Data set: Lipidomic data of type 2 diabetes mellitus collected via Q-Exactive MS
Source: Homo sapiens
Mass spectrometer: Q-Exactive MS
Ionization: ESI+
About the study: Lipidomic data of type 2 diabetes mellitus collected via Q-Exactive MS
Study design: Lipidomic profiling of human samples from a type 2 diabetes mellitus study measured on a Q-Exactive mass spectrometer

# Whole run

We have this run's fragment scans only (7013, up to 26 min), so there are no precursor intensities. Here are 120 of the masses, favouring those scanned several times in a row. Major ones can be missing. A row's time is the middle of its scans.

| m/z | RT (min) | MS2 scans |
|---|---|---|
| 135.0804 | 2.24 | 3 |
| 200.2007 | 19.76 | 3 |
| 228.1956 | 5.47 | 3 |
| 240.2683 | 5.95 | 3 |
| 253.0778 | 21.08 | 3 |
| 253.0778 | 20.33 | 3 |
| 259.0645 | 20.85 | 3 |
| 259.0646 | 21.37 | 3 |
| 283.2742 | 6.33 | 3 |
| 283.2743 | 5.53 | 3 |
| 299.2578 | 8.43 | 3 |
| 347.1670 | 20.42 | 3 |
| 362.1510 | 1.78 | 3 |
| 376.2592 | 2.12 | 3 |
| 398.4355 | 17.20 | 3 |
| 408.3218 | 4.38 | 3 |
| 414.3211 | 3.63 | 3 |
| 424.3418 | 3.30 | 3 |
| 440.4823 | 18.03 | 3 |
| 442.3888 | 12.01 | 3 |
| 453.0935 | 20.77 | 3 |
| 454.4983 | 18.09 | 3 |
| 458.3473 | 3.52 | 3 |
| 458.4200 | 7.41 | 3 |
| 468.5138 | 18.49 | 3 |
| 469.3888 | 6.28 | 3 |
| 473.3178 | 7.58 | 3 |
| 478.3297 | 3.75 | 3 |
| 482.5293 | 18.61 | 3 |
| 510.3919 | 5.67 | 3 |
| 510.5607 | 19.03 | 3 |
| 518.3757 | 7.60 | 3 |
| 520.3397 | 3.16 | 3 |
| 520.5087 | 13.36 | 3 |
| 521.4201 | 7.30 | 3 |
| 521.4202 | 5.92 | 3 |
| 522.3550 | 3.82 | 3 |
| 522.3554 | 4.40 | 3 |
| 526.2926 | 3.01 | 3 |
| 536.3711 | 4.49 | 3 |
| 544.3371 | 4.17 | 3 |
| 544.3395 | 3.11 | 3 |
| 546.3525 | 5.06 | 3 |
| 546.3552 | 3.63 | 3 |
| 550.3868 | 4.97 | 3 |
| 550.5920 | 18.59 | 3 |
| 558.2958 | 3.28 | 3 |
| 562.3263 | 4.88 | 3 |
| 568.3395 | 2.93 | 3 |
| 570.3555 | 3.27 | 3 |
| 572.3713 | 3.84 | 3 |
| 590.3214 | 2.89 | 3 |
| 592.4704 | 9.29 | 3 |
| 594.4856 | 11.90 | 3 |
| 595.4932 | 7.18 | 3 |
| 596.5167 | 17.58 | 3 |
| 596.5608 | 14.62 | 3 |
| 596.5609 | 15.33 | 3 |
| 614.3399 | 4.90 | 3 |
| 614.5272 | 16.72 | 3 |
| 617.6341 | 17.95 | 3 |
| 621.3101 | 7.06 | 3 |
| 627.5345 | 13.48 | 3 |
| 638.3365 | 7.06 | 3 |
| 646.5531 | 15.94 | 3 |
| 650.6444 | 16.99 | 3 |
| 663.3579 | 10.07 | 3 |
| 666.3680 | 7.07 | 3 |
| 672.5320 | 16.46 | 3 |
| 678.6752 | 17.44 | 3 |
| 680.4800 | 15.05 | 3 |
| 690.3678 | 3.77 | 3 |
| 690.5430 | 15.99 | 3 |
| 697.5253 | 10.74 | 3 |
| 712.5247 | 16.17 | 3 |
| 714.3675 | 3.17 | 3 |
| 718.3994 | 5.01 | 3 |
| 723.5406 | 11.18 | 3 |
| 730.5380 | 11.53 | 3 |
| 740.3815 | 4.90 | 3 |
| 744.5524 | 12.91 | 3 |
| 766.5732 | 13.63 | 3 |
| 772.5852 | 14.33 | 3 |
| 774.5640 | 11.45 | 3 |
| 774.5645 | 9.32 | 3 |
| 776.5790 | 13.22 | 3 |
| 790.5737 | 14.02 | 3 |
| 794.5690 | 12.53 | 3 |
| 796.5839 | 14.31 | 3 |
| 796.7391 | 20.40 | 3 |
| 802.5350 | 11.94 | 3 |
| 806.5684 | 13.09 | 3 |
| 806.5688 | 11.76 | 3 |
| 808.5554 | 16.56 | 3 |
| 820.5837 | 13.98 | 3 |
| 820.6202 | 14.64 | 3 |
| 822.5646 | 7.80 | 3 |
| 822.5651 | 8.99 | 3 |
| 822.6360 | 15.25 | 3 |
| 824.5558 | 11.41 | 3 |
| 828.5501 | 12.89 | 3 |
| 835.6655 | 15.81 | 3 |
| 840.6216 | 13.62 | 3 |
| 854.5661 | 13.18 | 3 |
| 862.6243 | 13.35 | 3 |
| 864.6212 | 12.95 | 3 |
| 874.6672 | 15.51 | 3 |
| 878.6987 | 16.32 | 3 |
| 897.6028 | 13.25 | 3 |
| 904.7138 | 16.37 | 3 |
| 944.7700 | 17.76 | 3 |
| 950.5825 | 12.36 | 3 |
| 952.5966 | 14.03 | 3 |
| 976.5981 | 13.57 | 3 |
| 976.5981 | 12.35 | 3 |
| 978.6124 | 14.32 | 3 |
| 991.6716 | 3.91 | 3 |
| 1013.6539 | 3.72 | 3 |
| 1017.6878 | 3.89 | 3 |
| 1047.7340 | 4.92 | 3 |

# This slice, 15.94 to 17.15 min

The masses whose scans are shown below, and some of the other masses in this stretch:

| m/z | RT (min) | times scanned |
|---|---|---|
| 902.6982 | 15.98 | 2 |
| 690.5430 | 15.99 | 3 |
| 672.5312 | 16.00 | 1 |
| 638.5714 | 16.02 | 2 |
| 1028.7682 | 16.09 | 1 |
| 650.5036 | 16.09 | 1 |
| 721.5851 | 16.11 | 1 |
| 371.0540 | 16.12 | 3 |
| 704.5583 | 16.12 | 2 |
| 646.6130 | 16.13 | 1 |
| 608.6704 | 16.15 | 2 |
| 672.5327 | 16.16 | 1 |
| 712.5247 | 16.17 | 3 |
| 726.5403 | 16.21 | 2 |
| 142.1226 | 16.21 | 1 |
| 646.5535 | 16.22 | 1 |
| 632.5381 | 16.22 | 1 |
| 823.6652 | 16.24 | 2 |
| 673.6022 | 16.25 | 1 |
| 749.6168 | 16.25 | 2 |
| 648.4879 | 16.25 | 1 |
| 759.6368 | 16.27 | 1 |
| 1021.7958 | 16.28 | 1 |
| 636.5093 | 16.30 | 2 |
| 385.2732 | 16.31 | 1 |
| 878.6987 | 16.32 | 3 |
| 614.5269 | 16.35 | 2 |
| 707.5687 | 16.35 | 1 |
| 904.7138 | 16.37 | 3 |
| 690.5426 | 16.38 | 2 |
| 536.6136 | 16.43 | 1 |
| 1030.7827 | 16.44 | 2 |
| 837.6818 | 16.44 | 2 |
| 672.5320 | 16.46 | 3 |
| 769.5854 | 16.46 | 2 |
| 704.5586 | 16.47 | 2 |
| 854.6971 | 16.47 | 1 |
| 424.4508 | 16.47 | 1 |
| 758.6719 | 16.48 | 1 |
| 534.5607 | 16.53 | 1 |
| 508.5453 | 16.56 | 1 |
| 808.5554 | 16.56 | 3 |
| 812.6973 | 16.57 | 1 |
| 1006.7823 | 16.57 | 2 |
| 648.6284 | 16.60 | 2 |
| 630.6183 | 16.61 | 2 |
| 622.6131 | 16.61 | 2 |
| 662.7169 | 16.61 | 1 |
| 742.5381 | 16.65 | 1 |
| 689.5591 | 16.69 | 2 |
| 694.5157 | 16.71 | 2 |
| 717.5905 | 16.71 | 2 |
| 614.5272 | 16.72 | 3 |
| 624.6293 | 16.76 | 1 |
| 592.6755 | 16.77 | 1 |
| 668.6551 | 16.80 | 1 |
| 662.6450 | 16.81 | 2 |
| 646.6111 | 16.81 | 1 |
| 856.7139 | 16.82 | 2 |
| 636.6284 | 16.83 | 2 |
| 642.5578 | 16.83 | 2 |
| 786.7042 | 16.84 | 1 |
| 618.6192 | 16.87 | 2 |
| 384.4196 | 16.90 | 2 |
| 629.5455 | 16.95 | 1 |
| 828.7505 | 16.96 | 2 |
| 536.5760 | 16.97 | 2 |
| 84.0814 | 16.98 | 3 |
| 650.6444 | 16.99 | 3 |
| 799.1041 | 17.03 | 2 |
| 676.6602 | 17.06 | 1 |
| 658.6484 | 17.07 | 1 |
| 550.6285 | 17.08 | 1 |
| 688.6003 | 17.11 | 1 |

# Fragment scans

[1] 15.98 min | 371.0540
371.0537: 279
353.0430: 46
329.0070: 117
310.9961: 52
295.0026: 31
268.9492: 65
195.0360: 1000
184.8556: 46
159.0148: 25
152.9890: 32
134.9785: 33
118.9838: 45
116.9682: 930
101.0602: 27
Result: Likely metal adduct ion.

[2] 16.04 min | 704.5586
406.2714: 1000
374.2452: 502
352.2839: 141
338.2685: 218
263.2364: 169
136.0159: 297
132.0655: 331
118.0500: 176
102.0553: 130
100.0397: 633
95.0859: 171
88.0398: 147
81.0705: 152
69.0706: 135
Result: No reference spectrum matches. No confident formula. Small ions: 132.0655 C5H10NO3+, 118.0500 C4H8NO3+, 102.0553 C4H8NO2+, 100.0397 C4H6NO2+, 95.0859 C7H11+, 88.0398 C3H6NO2+, 81.0705 C6H9+, 69.0706 C5H9+.

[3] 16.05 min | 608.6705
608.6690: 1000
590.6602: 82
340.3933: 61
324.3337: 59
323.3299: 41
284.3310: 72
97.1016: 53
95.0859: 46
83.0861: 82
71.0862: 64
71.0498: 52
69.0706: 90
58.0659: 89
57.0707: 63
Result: Likely formula C41H85NO ([M+H]+, ion C41H86NO+).
Peaks: 57.0707 C4H9+ | 58.0659 C3H8N+ | 69.0706 C5H9+ | 71.0498 C4H7O+ | 71.0862 C5H11+ | 83.0861 C6H11+ | 95.0859 C7H11+ | 97.1016 C7H13+ | 590.6602 C41H84N+ loss of H2O | 608.6690 C41H86NO+ (precursor)

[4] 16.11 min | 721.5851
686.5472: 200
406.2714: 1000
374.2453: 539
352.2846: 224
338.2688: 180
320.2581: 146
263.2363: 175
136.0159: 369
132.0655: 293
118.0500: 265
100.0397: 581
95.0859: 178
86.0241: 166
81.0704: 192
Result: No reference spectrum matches. No confident formula. Small ions: 132.0655 C5H10NO3+, 118.0500 C4H8NO3+, 100.0397 C4H6NO2+, 95.0859 C7H11+, 86.0241 C3H4NO2+, 81.0704 C6H9+.

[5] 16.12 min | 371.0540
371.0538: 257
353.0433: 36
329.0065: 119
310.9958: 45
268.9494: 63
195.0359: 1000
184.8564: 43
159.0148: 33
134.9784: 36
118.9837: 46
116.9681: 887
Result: Likely metal adduct ion.

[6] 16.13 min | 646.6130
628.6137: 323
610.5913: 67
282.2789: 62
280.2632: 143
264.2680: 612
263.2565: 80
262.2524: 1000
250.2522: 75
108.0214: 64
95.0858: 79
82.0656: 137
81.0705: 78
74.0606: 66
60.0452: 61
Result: Fragments are those of a ceramide. Mass fits Cer 42:3;O2, C42H79NO3, as [M+H]+.
Peaks: 60.0452 C2H6NO+ | 74.0606 C3H8NO+ | 81.0705 C6H9+ | 82.0656 C5H8N+ | 95.0858 C7H11+

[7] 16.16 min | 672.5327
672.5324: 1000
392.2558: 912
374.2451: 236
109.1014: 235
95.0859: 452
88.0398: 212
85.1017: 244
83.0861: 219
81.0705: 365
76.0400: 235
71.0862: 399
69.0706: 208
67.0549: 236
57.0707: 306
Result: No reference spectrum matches. No confident formula. Small ions: 109.1014 C8H13+, 95.0859 C7H11+, 88.0398 C3H6NO2+, 85.1017 C6H13+, 83.0861 C6H11+, 81.0705 C6H9+, 76.0400 C2H6NO2+, 71.0862 C5H11+, 69.0706 C5H9+, 67.0549 C5H7+.

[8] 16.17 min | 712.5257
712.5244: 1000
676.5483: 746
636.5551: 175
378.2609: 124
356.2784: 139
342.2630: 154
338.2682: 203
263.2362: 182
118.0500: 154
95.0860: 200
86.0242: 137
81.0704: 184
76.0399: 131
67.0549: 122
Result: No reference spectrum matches. No confident formula. Small ions: 118.0500 C4H8NO3+, 95.0860 C7H11+, 86.0242 C3H4NO2+, 81.0704 C6H9+, 76.0399 C2H6NO2+, 67.0549 C5H7+.

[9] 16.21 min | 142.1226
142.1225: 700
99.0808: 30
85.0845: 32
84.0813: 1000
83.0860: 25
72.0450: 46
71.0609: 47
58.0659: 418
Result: Likely formula C8H15NO ([M+H]+, ion C8H16NO+).
Peaks: 58.0659 C3H8N+ loss of C5H8O | 72.0450 C3H6NO+ loss of C5H10 | 84.0813 C5H10N+ loss of C3H6O | 142.1225 C8H16NO+ (precursor)

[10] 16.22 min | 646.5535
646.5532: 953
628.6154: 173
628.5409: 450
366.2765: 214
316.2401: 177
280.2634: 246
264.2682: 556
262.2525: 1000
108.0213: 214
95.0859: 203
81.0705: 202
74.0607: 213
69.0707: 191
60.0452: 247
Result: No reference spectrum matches. No confident formula. Small ions: 95.0859 C7H11+, 81.0705 C6H9+, 74.0607 C3H8NO+.

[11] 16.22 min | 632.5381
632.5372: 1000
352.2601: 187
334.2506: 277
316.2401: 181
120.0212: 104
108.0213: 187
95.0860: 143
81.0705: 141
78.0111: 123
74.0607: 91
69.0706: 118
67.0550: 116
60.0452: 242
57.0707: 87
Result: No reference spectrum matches. No confident formula. Small ions: 95.0860 C7H11+, 81.0705 C6H9+, 74.0607 C3H8NO+, 69.0706 C5H9+, 67.0550 C5H7+.

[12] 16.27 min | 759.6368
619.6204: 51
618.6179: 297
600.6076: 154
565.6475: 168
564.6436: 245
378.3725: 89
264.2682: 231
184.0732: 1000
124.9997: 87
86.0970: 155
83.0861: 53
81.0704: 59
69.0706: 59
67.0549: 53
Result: The ion is C43H88N2O6P+. Class: Organic phosphoric acids and derivatives.
Peaks: 67.0549 C5H7+ | 69.0706 C5H9+ | 81.0704 C6H9+ | 83.0861 C6H11+ | 86.0970 C5H12N+ | 124.9997 C2H6O4P+ | 184.0732 C5H15NO4P+ | 600.6076 C41H78NO+

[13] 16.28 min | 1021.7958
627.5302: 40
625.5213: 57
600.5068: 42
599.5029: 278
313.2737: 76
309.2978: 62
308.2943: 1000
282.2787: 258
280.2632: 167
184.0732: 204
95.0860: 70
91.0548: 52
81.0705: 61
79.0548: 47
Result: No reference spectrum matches. No confident formula. Small ions: 95.0860 C7H11+, 91.0548 C7H7+, 81.0705 C6H9+.

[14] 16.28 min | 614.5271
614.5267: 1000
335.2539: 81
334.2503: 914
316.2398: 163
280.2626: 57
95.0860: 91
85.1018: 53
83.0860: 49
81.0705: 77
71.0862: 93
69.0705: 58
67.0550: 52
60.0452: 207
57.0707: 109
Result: Best ion formula, uncertain: C38H73KNO2+. This ion alone may not settle the call.

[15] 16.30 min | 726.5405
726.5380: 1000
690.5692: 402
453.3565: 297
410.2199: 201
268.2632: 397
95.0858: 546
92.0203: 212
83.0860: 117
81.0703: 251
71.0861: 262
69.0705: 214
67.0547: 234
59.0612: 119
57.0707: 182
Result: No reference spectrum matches. No confident formula. Small ions: 95.0858 C7H11+, 83.0860 C6H11+, 81.0703 C6H9+, 71.0861 C5H11+, 69.0705 C5H9+, 67.0547 C5H7+.

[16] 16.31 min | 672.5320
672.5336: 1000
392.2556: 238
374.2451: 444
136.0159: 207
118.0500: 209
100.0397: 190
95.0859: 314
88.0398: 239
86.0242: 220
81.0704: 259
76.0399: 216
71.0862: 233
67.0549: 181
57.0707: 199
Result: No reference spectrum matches. No confident formula. Small ions: 118.0500 C4H8NO3+, 100.0397 C4H6NO2+, 95.0859 C7H11+, 88.0398 C3H6NO2+, 86.0242 C3H4NO2+, 81.0704 C6H9+, 76.0399 C2H6NO2+, 71.0862 C5H11+, 67.0549 C5H7+.

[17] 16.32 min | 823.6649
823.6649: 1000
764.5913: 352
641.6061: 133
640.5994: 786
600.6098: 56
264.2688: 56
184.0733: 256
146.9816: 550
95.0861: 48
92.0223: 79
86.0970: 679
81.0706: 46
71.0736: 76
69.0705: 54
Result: The ion is C46H93N2NaO6P+. Class: Sphingolipids.
Peaks: 69.0705 C5H9+ | 81.0706 C6H9+ | 86.0970 C5H12N+ | 95.0861 C7H11+ | 146.9816 C2H5NaO4P+ | 264.2688 C18H34N+ | 600.6098 C41H78NO+ | 823.6649 C46H93N2NaO6P+ (precursor)

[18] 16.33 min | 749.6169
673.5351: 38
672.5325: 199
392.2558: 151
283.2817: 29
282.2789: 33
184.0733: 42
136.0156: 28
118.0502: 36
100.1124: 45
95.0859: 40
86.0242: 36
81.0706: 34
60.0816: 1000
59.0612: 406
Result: Best ion formula, uncertain: C41H86N2O7P+. This ion alone may not settle the call.
Peaks: 59.0612 C2H7N2+ | 60.0816 C3H10N+ | 95.0859 C7H11+ | 100.1124 C6H14N+ | 184.0733 C5H15NO4P+ | 672.5325 C38H75NO6P+

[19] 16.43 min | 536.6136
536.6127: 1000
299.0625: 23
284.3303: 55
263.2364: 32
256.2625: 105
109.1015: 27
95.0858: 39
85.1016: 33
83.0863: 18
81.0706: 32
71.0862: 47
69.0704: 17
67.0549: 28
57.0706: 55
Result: Best ion formula, uncertain: C37H78N+. This scan alone may not settle the call.

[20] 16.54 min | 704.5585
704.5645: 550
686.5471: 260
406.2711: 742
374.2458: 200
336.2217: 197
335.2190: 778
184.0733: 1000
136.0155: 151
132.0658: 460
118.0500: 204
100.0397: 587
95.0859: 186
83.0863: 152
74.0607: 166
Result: Level 3: PC O-31:1 | C39H78NO7P | [M+H]+.
Peaks: 74.0607 C3H8NO+ | 83.0863 C6H11+ | 95.0859 C7H11+ | 100.0397 C4H6NO2+ | 118.0500 C4H8NO3+ | 132.0658 C5H10NO3+ | 136.0155 C3H7NO3P+ | 184.0733 C5H15NO4P+ | 374.2458 C19H37NO4P+ | 704.5645 C39H79NO7P+ (precursor)

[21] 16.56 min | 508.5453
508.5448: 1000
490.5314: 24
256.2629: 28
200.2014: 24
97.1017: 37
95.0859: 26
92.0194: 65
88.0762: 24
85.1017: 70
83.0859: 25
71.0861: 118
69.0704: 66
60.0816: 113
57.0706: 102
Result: Best ion formula, uncertain: C34H70NO+.
Peaks: 57.0706 C4H9+ | 60.0816 C3H10N+ | 69.0704 C5H9+ | 71.0861 C5H11+ | 83.0859 C6H11+ | 85.1017 C6H13+ | 88.0762 C4H10NO+ | 95.0859 C7H11+ | 97.1017 C7H13+ | 200.2014 C12H26NO+ | 508.5448 C34H70NO+ (precursor)

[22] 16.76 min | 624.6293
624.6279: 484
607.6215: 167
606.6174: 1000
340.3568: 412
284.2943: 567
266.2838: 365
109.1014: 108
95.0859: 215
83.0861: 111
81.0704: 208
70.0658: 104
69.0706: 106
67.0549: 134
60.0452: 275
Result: [M+H]+ of Cer 40:0;O2, C40H81NO3.

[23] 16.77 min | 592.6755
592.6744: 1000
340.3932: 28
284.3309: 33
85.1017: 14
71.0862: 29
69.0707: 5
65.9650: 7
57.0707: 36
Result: The ion is C41H86N+.
Peaks: 57.0707 C4H9+ | 69.0707 C5H9+ | 71.0862 C5H11+ | 85.1017 C6H13+ | 592.6744 C41H86N+ (precursor)

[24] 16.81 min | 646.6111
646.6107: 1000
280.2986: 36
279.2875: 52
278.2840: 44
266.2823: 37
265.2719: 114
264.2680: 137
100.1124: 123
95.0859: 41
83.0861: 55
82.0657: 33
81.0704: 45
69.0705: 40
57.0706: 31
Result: Comes out with scan 22, and the two masses fit one molecule, C40H81NO3, as [M+H]+ there and [M+Na]+ here. Without that clue: Level 3: Cer 42:3;O2 | C42H79NO3 | [M+H]+.
Peaks: 57.0706 C4H9+ | 69.0705 C5H9+ | 81.0704 C6H9+ | 82.0657 C5H8N+ | 83.0861 C6H11+ | 95.0859 C7H11+ | 100.1124 C6H14N+ | 646.6107 C42H80NO3+ (precursor)

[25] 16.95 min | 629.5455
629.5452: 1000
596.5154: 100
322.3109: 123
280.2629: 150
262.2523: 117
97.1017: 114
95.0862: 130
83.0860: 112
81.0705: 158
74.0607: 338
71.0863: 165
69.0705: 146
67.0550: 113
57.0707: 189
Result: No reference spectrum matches. No confident formula. Small ions: 97.1017 C7H13+, 95.0862 C7H11+, 83.0860 C6H11+, 81.0705 C6H9+, 74.0607 C3H8NO+, 71.0863 C5H11+, 69.0705 C5H9+.

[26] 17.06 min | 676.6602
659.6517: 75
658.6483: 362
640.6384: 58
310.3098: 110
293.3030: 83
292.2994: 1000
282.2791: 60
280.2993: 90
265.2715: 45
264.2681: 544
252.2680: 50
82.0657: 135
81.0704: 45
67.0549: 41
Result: [M+H]+ of Cer 44:2;O2, C44H85NO3 (rule-based lipid annotation).
Peaks: 67.0549 C5H7+ | 81.0704 C6H9+ | 82.0657 C5H8N+ | 282.2791 C18H36NO+

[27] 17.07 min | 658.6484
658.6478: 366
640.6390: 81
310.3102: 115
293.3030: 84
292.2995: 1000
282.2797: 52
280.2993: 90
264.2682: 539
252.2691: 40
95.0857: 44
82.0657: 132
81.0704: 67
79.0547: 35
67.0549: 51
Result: Comes out with scan 26, and together they fit one molecule, C44H85NO3, as [M+H]+ there and [M+H-H2O]+ here. That would make the ion C44H84NO2+.

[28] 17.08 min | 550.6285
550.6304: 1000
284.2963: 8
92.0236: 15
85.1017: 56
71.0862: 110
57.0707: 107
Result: The ion is C38H80N+. Class: Organonitrogen compounds.
Peaks: 57.0707 C4H9+ | 71.0862 C5H11+ | 85.1017 C6H13+ | 550.6304 C38H80N+ (precursor)

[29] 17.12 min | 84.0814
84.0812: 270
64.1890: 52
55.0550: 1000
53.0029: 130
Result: Best ion formula, uncertain: C5H10N+.
Peaks: 55.0550 C4H7+ loss of CH3N | 84.0812 C5H10N+ (precursor)

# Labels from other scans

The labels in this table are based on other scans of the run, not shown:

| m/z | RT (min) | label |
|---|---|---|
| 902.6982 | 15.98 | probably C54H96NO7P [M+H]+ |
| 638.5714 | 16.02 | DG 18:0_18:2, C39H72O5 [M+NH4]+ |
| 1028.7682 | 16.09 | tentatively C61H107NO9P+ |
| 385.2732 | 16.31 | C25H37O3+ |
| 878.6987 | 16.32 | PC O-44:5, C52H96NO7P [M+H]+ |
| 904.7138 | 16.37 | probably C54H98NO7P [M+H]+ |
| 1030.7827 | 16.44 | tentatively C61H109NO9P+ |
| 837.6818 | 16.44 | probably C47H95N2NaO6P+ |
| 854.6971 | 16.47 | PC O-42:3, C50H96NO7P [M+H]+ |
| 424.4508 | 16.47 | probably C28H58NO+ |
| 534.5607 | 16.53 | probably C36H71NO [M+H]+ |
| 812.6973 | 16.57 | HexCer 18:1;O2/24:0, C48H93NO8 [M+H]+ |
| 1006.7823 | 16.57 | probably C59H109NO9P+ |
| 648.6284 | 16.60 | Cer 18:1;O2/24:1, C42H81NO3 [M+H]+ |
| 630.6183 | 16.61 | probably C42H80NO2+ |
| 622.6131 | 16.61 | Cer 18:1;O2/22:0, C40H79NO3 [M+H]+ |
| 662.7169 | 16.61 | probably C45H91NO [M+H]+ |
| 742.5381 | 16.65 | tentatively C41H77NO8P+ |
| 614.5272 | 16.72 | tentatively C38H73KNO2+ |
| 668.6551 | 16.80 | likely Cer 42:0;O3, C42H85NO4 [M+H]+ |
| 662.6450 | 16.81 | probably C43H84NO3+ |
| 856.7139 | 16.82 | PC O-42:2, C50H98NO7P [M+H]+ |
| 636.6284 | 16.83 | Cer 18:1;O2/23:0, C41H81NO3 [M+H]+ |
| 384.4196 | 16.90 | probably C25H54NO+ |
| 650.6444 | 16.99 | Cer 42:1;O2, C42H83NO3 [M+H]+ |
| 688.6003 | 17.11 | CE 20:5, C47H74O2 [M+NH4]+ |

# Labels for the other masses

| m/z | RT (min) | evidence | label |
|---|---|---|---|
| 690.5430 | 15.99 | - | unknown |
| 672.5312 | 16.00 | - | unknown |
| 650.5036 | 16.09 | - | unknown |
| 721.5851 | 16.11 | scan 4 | unknown |
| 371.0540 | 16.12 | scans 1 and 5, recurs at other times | probably a metal adduct ion (perhaps background, or a peak's tail) |
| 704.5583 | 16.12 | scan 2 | unknown |
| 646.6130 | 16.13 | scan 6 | Cer 42:3;O2, C42H79NO3 [M+H]+ |
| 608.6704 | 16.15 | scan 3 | probably C41H85NO [M+H]+ |
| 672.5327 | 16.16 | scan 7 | unknown |
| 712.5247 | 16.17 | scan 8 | unknown |
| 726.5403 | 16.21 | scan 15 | unknown |
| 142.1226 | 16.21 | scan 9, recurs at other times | probably C8H15NO [M+H]+ (perhaps background, or a peak's tail) |
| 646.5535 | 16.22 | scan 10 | unknown |
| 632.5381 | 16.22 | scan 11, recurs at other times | unknown (perhaps background, or a peak's tail) |
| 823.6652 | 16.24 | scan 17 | C46H93N2NaO6P+ |
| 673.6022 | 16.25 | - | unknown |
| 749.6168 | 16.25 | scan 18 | tentatively C41H86N2O7P+ |
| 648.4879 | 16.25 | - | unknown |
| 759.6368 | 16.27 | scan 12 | C43H88N2O6P+ |
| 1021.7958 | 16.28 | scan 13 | unknown |
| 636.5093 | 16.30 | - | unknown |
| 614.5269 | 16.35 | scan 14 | tentatively C38H73KNO2+ |
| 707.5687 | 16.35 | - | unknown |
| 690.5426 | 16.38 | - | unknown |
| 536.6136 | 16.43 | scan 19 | tentatively C37H78N+ |
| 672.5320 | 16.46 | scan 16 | unknown |
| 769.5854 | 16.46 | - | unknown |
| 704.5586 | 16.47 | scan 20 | PC O-31:1, C39H78NO7P [M+H]+ |
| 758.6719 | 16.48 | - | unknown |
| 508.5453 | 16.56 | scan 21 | tentatively C34H70NO+ |
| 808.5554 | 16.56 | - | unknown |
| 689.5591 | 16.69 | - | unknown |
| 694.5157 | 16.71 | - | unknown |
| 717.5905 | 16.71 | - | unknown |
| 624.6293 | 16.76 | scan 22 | likely Cer 40:0;O2, C40H81NO3 [M+H]+ |
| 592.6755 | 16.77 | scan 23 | C41H86N+ |
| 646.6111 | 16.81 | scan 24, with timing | Cer 42:3;O2, C42H79NO3 [M+H]+, though it may just be [M+Na]+ of the molecule that gives 624.6293 (likely Cer 40:0;O2) |
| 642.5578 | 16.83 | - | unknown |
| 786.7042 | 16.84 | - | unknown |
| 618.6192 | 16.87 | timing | probably [M+H-H2O]+ of the molecule that gives 636.6284 (Cer 18:1;O2/23:0) |
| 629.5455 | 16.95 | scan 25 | unknown |
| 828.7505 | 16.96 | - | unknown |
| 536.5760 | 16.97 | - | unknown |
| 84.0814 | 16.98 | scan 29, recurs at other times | tentatively C5H10N+ (perhaps background, or a peak's tail) |
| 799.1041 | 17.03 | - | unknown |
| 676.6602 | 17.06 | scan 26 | Cer 44:2;O2, C44H85NO3 [M+H]+ |
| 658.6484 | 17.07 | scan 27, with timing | probably [M+H-H2O]+ of the molecule that gives 676.6602 (Cer 44:2;O2) |
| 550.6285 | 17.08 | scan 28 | C38H80N+ |

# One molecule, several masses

- At 16.83 min, 2 masses probably come from one molecule, Cer 18:1;O2/23:0 (C41H81NO3): 636.6284 [M+H]+ and 618.6192 [M+H-H2O]+.
- At 17.06 min, 2 masses probably come from one molecule, Cer 44:2;O2 (C44H85NO3): 676.6602 [M+H]+ and 658.6484 [M+H-H2O]+.